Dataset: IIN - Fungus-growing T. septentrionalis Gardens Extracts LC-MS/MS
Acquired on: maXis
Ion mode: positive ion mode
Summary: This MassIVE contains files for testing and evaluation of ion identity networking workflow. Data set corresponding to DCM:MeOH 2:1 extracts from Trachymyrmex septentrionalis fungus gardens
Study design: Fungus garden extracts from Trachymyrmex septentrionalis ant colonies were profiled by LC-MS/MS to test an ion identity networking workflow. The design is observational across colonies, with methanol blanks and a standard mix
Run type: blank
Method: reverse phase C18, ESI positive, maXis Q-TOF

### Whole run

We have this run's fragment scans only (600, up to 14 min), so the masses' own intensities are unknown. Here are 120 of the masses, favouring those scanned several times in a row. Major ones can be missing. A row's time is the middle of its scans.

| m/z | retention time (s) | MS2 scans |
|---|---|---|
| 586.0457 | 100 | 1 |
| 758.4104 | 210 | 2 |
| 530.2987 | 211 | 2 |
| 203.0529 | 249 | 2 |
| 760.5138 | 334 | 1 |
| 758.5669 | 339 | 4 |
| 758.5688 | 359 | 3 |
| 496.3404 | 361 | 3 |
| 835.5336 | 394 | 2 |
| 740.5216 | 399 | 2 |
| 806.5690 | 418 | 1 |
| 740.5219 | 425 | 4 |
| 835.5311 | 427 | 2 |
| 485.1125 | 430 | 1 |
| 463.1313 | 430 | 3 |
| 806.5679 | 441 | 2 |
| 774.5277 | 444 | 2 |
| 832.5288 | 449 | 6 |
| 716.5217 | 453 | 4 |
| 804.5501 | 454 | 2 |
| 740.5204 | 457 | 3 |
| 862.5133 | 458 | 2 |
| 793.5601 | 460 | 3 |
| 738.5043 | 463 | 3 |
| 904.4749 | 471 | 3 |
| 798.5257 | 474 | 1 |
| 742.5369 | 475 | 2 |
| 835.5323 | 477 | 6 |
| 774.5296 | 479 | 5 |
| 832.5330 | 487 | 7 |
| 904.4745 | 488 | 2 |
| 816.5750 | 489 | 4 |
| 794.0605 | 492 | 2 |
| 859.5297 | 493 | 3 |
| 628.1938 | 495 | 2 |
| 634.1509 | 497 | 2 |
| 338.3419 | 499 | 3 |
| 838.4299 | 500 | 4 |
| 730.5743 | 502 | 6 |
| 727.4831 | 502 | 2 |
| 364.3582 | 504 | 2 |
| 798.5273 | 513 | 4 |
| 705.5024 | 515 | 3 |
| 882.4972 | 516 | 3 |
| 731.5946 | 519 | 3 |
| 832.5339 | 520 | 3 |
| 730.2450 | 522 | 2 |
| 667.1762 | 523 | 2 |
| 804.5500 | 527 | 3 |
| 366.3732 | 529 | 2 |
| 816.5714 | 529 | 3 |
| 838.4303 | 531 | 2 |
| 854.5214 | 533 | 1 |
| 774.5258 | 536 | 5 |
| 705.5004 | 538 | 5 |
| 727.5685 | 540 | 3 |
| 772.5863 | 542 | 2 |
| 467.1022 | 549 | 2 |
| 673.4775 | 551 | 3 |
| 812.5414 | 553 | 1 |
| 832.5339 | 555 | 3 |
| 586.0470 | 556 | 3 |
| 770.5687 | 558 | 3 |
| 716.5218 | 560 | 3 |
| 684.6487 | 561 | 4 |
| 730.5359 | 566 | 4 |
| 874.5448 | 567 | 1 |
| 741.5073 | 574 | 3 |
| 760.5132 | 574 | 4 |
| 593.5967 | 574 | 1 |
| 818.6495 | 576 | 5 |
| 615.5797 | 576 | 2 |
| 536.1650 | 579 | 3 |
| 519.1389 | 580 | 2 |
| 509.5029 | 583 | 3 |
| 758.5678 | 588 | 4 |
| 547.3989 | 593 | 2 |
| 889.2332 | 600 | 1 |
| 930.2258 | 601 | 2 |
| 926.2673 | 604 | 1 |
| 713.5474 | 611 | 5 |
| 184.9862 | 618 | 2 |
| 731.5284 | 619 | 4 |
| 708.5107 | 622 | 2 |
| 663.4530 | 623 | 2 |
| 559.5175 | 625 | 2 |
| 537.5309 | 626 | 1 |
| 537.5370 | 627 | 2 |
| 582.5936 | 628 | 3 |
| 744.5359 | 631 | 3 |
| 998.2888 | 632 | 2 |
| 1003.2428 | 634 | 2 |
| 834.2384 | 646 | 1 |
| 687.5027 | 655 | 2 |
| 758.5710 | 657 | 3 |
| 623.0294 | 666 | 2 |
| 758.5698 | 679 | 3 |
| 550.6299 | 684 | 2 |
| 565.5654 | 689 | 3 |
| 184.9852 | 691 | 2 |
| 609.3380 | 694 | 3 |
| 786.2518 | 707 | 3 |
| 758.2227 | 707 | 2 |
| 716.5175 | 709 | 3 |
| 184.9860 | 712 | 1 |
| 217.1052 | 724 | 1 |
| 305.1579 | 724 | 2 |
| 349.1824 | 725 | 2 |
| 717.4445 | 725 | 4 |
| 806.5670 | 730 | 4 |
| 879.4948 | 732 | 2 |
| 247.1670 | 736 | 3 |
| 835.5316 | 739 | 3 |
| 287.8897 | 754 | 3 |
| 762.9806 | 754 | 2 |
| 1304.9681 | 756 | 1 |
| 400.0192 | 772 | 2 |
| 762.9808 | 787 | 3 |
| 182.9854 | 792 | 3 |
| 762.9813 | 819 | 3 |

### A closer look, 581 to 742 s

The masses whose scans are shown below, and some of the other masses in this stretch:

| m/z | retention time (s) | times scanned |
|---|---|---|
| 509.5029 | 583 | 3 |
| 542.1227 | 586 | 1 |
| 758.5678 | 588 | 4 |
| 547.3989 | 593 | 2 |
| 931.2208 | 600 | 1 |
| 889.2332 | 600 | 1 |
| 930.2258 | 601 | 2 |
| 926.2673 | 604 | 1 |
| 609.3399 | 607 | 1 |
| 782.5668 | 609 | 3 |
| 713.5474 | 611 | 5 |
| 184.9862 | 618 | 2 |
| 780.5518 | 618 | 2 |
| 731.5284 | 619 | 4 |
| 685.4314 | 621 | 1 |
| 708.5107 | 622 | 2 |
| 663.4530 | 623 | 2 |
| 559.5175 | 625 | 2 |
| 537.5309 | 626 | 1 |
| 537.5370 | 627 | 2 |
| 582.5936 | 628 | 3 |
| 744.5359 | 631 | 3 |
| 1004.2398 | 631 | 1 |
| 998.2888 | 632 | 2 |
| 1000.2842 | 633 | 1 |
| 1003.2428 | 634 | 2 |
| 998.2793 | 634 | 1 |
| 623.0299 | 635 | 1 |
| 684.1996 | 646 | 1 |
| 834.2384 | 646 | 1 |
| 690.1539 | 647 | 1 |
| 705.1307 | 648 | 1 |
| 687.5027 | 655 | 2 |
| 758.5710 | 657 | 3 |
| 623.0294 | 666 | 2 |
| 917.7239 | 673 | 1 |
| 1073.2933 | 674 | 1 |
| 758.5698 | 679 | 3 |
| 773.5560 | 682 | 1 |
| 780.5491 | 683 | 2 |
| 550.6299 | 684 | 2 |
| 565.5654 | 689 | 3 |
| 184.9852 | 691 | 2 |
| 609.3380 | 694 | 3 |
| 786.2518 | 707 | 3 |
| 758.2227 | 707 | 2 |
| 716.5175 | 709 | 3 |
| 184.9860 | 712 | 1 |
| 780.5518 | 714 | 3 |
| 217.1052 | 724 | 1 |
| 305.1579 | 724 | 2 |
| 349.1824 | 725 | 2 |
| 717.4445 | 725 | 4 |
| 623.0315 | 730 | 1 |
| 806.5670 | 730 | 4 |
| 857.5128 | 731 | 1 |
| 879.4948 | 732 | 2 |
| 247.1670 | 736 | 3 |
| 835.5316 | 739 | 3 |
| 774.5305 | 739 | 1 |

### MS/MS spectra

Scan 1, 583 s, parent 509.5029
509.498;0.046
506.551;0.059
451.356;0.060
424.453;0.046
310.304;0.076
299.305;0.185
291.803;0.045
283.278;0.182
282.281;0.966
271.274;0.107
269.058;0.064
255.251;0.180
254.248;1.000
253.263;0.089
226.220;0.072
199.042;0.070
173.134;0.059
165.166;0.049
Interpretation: Likely formula C32H64N2O2 ([M+H]+, ion C32H65N2O2+). Class: Fatty Acyls.
Possible structures for C32H64N2O2 [M+H]+ (probability):
- N-[2-(tetradecanoylamino)ethyl]hexadecanamide, CCCCCCCCCCCCCCCC(=O)NCCNC(=O)CCCCCCCCCCCCC: 0.50
- other: 0.50

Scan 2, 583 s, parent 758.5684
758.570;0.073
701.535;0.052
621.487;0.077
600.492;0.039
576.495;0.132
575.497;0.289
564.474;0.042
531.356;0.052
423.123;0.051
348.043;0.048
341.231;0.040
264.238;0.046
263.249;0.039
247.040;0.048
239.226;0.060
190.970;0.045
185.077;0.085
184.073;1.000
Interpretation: Lipid: PC 34:2 (C42H80NO8P, [M+H]+). Sum composition; the individual chains are not resolved.

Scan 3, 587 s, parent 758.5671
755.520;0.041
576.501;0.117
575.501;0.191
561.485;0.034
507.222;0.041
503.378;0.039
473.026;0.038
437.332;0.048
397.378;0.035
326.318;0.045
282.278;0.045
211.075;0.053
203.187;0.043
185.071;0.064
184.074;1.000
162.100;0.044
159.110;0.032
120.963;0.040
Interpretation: Lipid: PC 34:2 (C42H80NO8P, [M+H]+). Sum composition; the individual chains are not resolved.

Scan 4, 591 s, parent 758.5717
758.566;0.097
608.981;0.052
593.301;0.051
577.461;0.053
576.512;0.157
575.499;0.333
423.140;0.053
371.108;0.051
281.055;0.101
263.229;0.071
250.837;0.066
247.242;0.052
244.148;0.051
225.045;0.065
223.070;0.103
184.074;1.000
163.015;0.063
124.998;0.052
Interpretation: Fragments: 247.242 C18H31+, 163.015 C5H8O4P+. Level 3: PC 34:2 | C42H80NO8P | [M+H]+.

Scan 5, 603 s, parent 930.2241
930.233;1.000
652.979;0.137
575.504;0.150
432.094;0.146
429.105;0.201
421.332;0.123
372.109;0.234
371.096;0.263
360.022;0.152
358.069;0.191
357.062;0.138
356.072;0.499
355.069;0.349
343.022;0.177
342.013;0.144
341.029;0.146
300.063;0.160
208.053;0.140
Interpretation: Reads as siloxane background ion. A better scan would help confirm this.

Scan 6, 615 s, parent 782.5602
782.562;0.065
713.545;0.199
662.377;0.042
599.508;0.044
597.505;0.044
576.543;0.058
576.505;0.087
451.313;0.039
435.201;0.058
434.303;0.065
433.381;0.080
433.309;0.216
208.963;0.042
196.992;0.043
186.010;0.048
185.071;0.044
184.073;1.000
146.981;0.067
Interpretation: Best ion formula, uncertain: C44H79NO8P+. What was isolated is the M+2 isotope of that ion.

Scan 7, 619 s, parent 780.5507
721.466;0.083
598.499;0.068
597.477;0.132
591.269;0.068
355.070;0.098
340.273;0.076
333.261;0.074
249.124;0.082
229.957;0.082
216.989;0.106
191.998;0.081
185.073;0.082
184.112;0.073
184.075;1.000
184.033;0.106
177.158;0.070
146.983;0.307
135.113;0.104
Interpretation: Likely the lipid PC 36:5 (C44H78NO8P, [M+H]+).

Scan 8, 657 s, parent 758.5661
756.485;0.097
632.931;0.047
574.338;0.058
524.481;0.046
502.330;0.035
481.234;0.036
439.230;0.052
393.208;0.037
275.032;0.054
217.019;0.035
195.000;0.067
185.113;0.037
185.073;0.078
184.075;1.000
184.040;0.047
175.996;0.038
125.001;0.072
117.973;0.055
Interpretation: Level 3: PC 34:2 | C42H80NO8P | [M+H]+.

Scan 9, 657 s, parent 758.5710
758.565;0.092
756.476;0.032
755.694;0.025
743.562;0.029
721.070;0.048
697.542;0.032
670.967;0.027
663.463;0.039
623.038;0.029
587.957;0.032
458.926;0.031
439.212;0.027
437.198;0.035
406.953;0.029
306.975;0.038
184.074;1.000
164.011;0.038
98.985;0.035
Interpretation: Fragments are those of a phosphatidylcholine. Mass fits PC 34:2, C42H80NO8P, as [M+H]+.

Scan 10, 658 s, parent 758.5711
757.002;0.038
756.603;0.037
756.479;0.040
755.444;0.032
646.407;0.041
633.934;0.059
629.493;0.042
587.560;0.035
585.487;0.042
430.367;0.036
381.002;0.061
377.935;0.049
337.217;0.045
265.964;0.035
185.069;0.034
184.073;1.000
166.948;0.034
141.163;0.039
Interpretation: Level 3: PC 34:2 | C42H80NO8P | [M+H]+.

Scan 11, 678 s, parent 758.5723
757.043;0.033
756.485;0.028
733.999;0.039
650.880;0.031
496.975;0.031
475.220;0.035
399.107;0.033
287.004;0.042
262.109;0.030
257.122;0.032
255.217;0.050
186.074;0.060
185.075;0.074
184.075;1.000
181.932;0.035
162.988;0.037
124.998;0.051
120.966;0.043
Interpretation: Lipid: PC 34:2 (C42H80NO8P, [M+H]+). Sum composition; the individual chains are not resolved.

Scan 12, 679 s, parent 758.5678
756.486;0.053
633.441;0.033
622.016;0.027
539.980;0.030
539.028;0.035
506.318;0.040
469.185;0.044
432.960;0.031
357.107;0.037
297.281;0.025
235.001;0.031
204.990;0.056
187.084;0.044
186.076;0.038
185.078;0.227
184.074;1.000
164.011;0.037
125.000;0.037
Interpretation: phosphatidylcholine; PC 34:2; C42H80NO8P; [M+H]+.

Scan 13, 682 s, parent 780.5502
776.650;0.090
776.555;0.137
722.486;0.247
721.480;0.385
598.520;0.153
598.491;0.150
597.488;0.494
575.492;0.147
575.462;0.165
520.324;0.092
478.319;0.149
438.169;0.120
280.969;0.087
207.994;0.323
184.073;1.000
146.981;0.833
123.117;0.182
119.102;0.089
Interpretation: Ion formula C42H80NNaO8P+; adduct and structure open. Class: Glycerophospholipids. This ion alone may not settle the call.

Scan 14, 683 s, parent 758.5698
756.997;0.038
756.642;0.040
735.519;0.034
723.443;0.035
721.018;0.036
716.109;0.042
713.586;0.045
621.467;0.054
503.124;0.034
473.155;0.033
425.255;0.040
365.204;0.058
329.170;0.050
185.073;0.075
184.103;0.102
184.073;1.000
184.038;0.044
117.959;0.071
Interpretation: Fragments are those of a phosphatidylcholine. Mass fits PC 34:2, C42H80NO8P, as [M+H]+. Only the total of carbons and double bonds is known.

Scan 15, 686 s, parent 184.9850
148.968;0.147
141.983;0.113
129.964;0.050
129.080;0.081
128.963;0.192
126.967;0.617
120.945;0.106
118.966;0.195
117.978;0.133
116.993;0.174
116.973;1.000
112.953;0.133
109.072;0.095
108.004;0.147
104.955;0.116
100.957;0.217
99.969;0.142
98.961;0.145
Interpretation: Reads as inorganic or metal-containing ion.

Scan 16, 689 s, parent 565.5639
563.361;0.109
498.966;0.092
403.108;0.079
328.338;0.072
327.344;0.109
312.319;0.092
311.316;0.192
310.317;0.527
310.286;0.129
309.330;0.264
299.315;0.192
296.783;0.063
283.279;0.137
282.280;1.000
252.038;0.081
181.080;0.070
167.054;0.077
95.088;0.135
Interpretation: [M+H]+ of C36H72N2O2; probably N-[2-(hexadecanoylamino)ethyl]octadecanamide, CCCCCCCCCCCCCCCCCC(=O)NCCNC(=O)CCCCCCCCCCCCCCC or a near isomer. Class: Fatty Acyls. A better scan would help confirm this.

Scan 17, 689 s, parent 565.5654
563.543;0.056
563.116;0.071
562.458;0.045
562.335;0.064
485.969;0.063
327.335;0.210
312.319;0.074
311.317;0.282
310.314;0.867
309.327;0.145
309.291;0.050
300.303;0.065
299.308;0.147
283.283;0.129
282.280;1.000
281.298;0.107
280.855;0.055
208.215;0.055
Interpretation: Ion formula C36H73N2O2+; adduct and structure open. A better scan would help confirm this.

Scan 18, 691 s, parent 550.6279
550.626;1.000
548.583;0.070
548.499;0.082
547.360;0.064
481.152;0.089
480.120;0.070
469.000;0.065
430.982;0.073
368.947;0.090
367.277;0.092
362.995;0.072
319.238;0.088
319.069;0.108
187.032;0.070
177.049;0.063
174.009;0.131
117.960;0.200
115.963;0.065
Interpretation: Best ion formula, uncertain: C38H80N+.

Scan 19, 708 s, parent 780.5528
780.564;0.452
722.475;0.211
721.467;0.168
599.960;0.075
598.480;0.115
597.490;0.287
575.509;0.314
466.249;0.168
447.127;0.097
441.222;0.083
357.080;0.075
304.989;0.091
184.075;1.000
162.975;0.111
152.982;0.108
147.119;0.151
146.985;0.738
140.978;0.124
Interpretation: Best ion formula, uncertain: C42H80NNaO8P+. Class: Glycerophospholipids.

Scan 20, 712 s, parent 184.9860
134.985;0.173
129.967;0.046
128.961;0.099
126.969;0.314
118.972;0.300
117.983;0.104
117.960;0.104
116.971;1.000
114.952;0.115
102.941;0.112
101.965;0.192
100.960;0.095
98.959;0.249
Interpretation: Reads as inorganic or metal-containing ion.

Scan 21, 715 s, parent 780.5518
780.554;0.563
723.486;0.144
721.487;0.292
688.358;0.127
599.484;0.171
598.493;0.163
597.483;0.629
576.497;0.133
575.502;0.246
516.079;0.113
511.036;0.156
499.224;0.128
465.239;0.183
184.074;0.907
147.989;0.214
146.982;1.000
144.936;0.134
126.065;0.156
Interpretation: Fragments: 576.497 C36H66NO4+, 575.502 C37H67O4+, 465.239 C25H38O6P+. Best ion formula, uncertain: C44H79NO8P+. Class: Glycerophospholipids.

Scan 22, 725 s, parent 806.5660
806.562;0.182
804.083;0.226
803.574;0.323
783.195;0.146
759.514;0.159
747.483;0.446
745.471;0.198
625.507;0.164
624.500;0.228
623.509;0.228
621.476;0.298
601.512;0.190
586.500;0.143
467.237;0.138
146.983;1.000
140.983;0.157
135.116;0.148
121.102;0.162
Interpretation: A weak lead: PC O-36:4;O, C44H82NO8P, [M+Na]+.

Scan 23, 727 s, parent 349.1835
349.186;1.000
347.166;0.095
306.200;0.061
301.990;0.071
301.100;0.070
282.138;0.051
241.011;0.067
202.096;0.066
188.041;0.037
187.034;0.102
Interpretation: Peaks explained: 282.138 C17H17FN3+, 202.096 C11H12N3O+. Best ion formula, uncertain: C18H23F2N4O+.

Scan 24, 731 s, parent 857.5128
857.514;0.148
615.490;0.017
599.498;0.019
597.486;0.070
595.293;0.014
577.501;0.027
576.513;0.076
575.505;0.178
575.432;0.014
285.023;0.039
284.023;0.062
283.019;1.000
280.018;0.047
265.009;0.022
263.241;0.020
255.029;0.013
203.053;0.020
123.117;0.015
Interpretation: Likely formula C43H79O13P ([M+Na]+, ion C43H79NaO13P+). Class: Glycerophospholipids.

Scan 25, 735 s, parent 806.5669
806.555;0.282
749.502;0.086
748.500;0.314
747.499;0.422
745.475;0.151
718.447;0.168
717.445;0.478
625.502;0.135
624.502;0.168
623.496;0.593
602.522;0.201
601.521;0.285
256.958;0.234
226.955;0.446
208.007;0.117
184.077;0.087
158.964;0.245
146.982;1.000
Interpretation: Fragments: 747.499 C43H72O8P+, 602.522 C35H73NO4P+, 184.077 C12H10NO+. Best ion formula, uncertain: C46H81NO8P+. Some main peaks are unassigned, so the spectrum may be mixed.

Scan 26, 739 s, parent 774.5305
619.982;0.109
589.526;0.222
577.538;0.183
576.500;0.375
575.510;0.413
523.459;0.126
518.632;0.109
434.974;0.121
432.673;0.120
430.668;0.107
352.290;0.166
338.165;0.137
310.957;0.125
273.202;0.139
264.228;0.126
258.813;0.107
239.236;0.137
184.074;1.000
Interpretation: A weak lead: PS 35:2, C41H76NO10P, [M+H]+.

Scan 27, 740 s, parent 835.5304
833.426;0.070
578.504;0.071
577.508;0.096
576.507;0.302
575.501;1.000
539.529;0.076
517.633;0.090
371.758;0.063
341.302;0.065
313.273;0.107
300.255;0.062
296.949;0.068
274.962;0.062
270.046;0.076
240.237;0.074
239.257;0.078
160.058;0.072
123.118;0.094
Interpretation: Likely formula C43H79O13P ([M+H]+, ion C43H80O13P+). Class: Glycerophospholipids.

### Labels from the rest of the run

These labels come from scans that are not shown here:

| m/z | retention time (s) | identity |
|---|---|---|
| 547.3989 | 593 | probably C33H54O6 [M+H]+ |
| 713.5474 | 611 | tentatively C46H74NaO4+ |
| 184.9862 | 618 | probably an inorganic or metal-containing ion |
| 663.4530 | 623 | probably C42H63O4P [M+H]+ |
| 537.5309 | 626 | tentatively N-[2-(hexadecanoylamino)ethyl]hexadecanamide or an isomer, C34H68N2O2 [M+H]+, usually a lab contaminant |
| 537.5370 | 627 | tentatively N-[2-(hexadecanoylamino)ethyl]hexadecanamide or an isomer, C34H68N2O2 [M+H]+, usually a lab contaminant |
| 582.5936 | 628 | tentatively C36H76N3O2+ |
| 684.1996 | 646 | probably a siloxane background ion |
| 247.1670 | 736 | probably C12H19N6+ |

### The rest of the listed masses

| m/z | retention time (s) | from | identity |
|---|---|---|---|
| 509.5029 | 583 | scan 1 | probably C32H64N2O2 [M+H]+ |
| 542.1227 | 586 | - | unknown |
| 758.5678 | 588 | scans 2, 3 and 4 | PC 34:2, C42H80NO8P [M+H]+ |
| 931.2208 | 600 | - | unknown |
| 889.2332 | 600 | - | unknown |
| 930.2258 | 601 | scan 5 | probably a siloxane background ion |
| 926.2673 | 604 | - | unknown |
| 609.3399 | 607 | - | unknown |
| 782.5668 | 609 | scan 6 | perhaps an isotope peak of C44H79NO8P+ |
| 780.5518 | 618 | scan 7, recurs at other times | likely PC 36:5, C44H78NO8P [M+H]+ (perhaps background, or a peak's tail) |
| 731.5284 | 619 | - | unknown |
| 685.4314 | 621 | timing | probably [M+Na]+ of the molecule that gives 663.4530 (C42H63O4P) |
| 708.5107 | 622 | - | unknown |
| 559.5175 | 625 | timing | probably [M+Na]+ of the molecule that gives 537.5370 (tentatively N-[2-(hexadecanoylamino)ethyl]hexadecanamide or an isomer), usually a lab contaminant |
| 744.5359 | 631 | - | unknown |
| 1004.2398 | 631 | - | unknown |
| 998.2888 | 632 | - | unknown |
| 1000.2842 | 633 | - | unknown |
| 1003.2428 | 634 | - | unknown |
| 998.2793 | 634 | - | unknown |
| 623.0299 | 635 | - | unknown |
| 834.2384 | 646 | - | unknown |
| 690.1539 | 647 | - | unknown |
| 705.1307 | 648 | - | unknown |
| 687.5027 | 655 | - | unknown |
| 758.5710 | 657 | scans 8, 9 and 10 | PC 34:2, C42H80NO8P [M+H]+ |
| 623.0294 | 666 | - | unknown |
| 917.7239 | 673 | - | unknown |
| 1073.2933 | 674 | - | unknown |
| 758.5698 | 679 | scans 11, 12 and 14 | PC 34:2, C42H80NO8P [M+H]+ |
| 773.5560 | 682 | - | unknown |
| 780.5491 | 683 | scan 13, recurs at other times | probably C42H80NNaO8P+ (perhaps background, or a peak's tail) |
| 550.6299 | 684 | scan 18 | tentatively C38H80N+ |
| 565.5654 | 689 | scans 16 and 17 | likely N-[2-(hexadecanoylamino)ethyl]octadecanamide or an isomer, C36H72N2O2 [M+H]+, usually a lab contaminant |
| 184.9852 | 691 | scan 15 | probably an inorganic or metal-containing ion |
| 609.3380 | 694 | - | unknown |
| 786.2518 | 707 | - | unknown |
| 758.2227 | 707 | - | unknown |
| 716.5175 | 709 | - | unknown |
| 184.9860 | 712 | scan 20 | probably an inorganic or metal-containing ion |
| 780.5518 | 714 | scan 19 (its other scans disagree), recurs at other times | tentatively C42H80NNaO8P+ (perhaps background, or a peak's tail) |
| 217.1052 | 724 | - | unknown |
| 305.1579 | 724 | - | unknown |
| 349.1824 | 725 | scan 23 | tentatively C18H23F2N4O+ |
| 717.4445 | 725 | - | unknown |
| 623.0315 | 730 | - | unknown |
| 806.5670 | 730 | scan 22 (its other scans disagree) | tentatively PC O-36:4;O, C44H82NO8P [M+Na]+ |
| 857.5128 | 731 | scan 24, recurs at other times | probably C43H79O13P [M+Na]+ (perhaps background, or a peak's tail) |
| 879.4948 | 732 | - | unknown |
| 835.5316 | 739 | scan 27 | probably C43H79O13P [M+H]+ |
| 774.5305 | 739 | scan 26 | tentatively PS 35:2, C41H76NO10P [M+H]+ |

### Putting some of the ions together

- At 623 s, 2 masses probably come from one molecule, C42H63O4P: 663.4530 [M+H]+ and 685.4314 [M+Na]+.
- At 627 s, 2 masses probably come from one molecule, tentatively N-[2-(hexadecanoylamino)ethyl]hexadecanamide or an isomer (C34H68N2O2), usually a lab contaminant: 537.5370 [M+H]+ and 559.5175 [M+Na]+.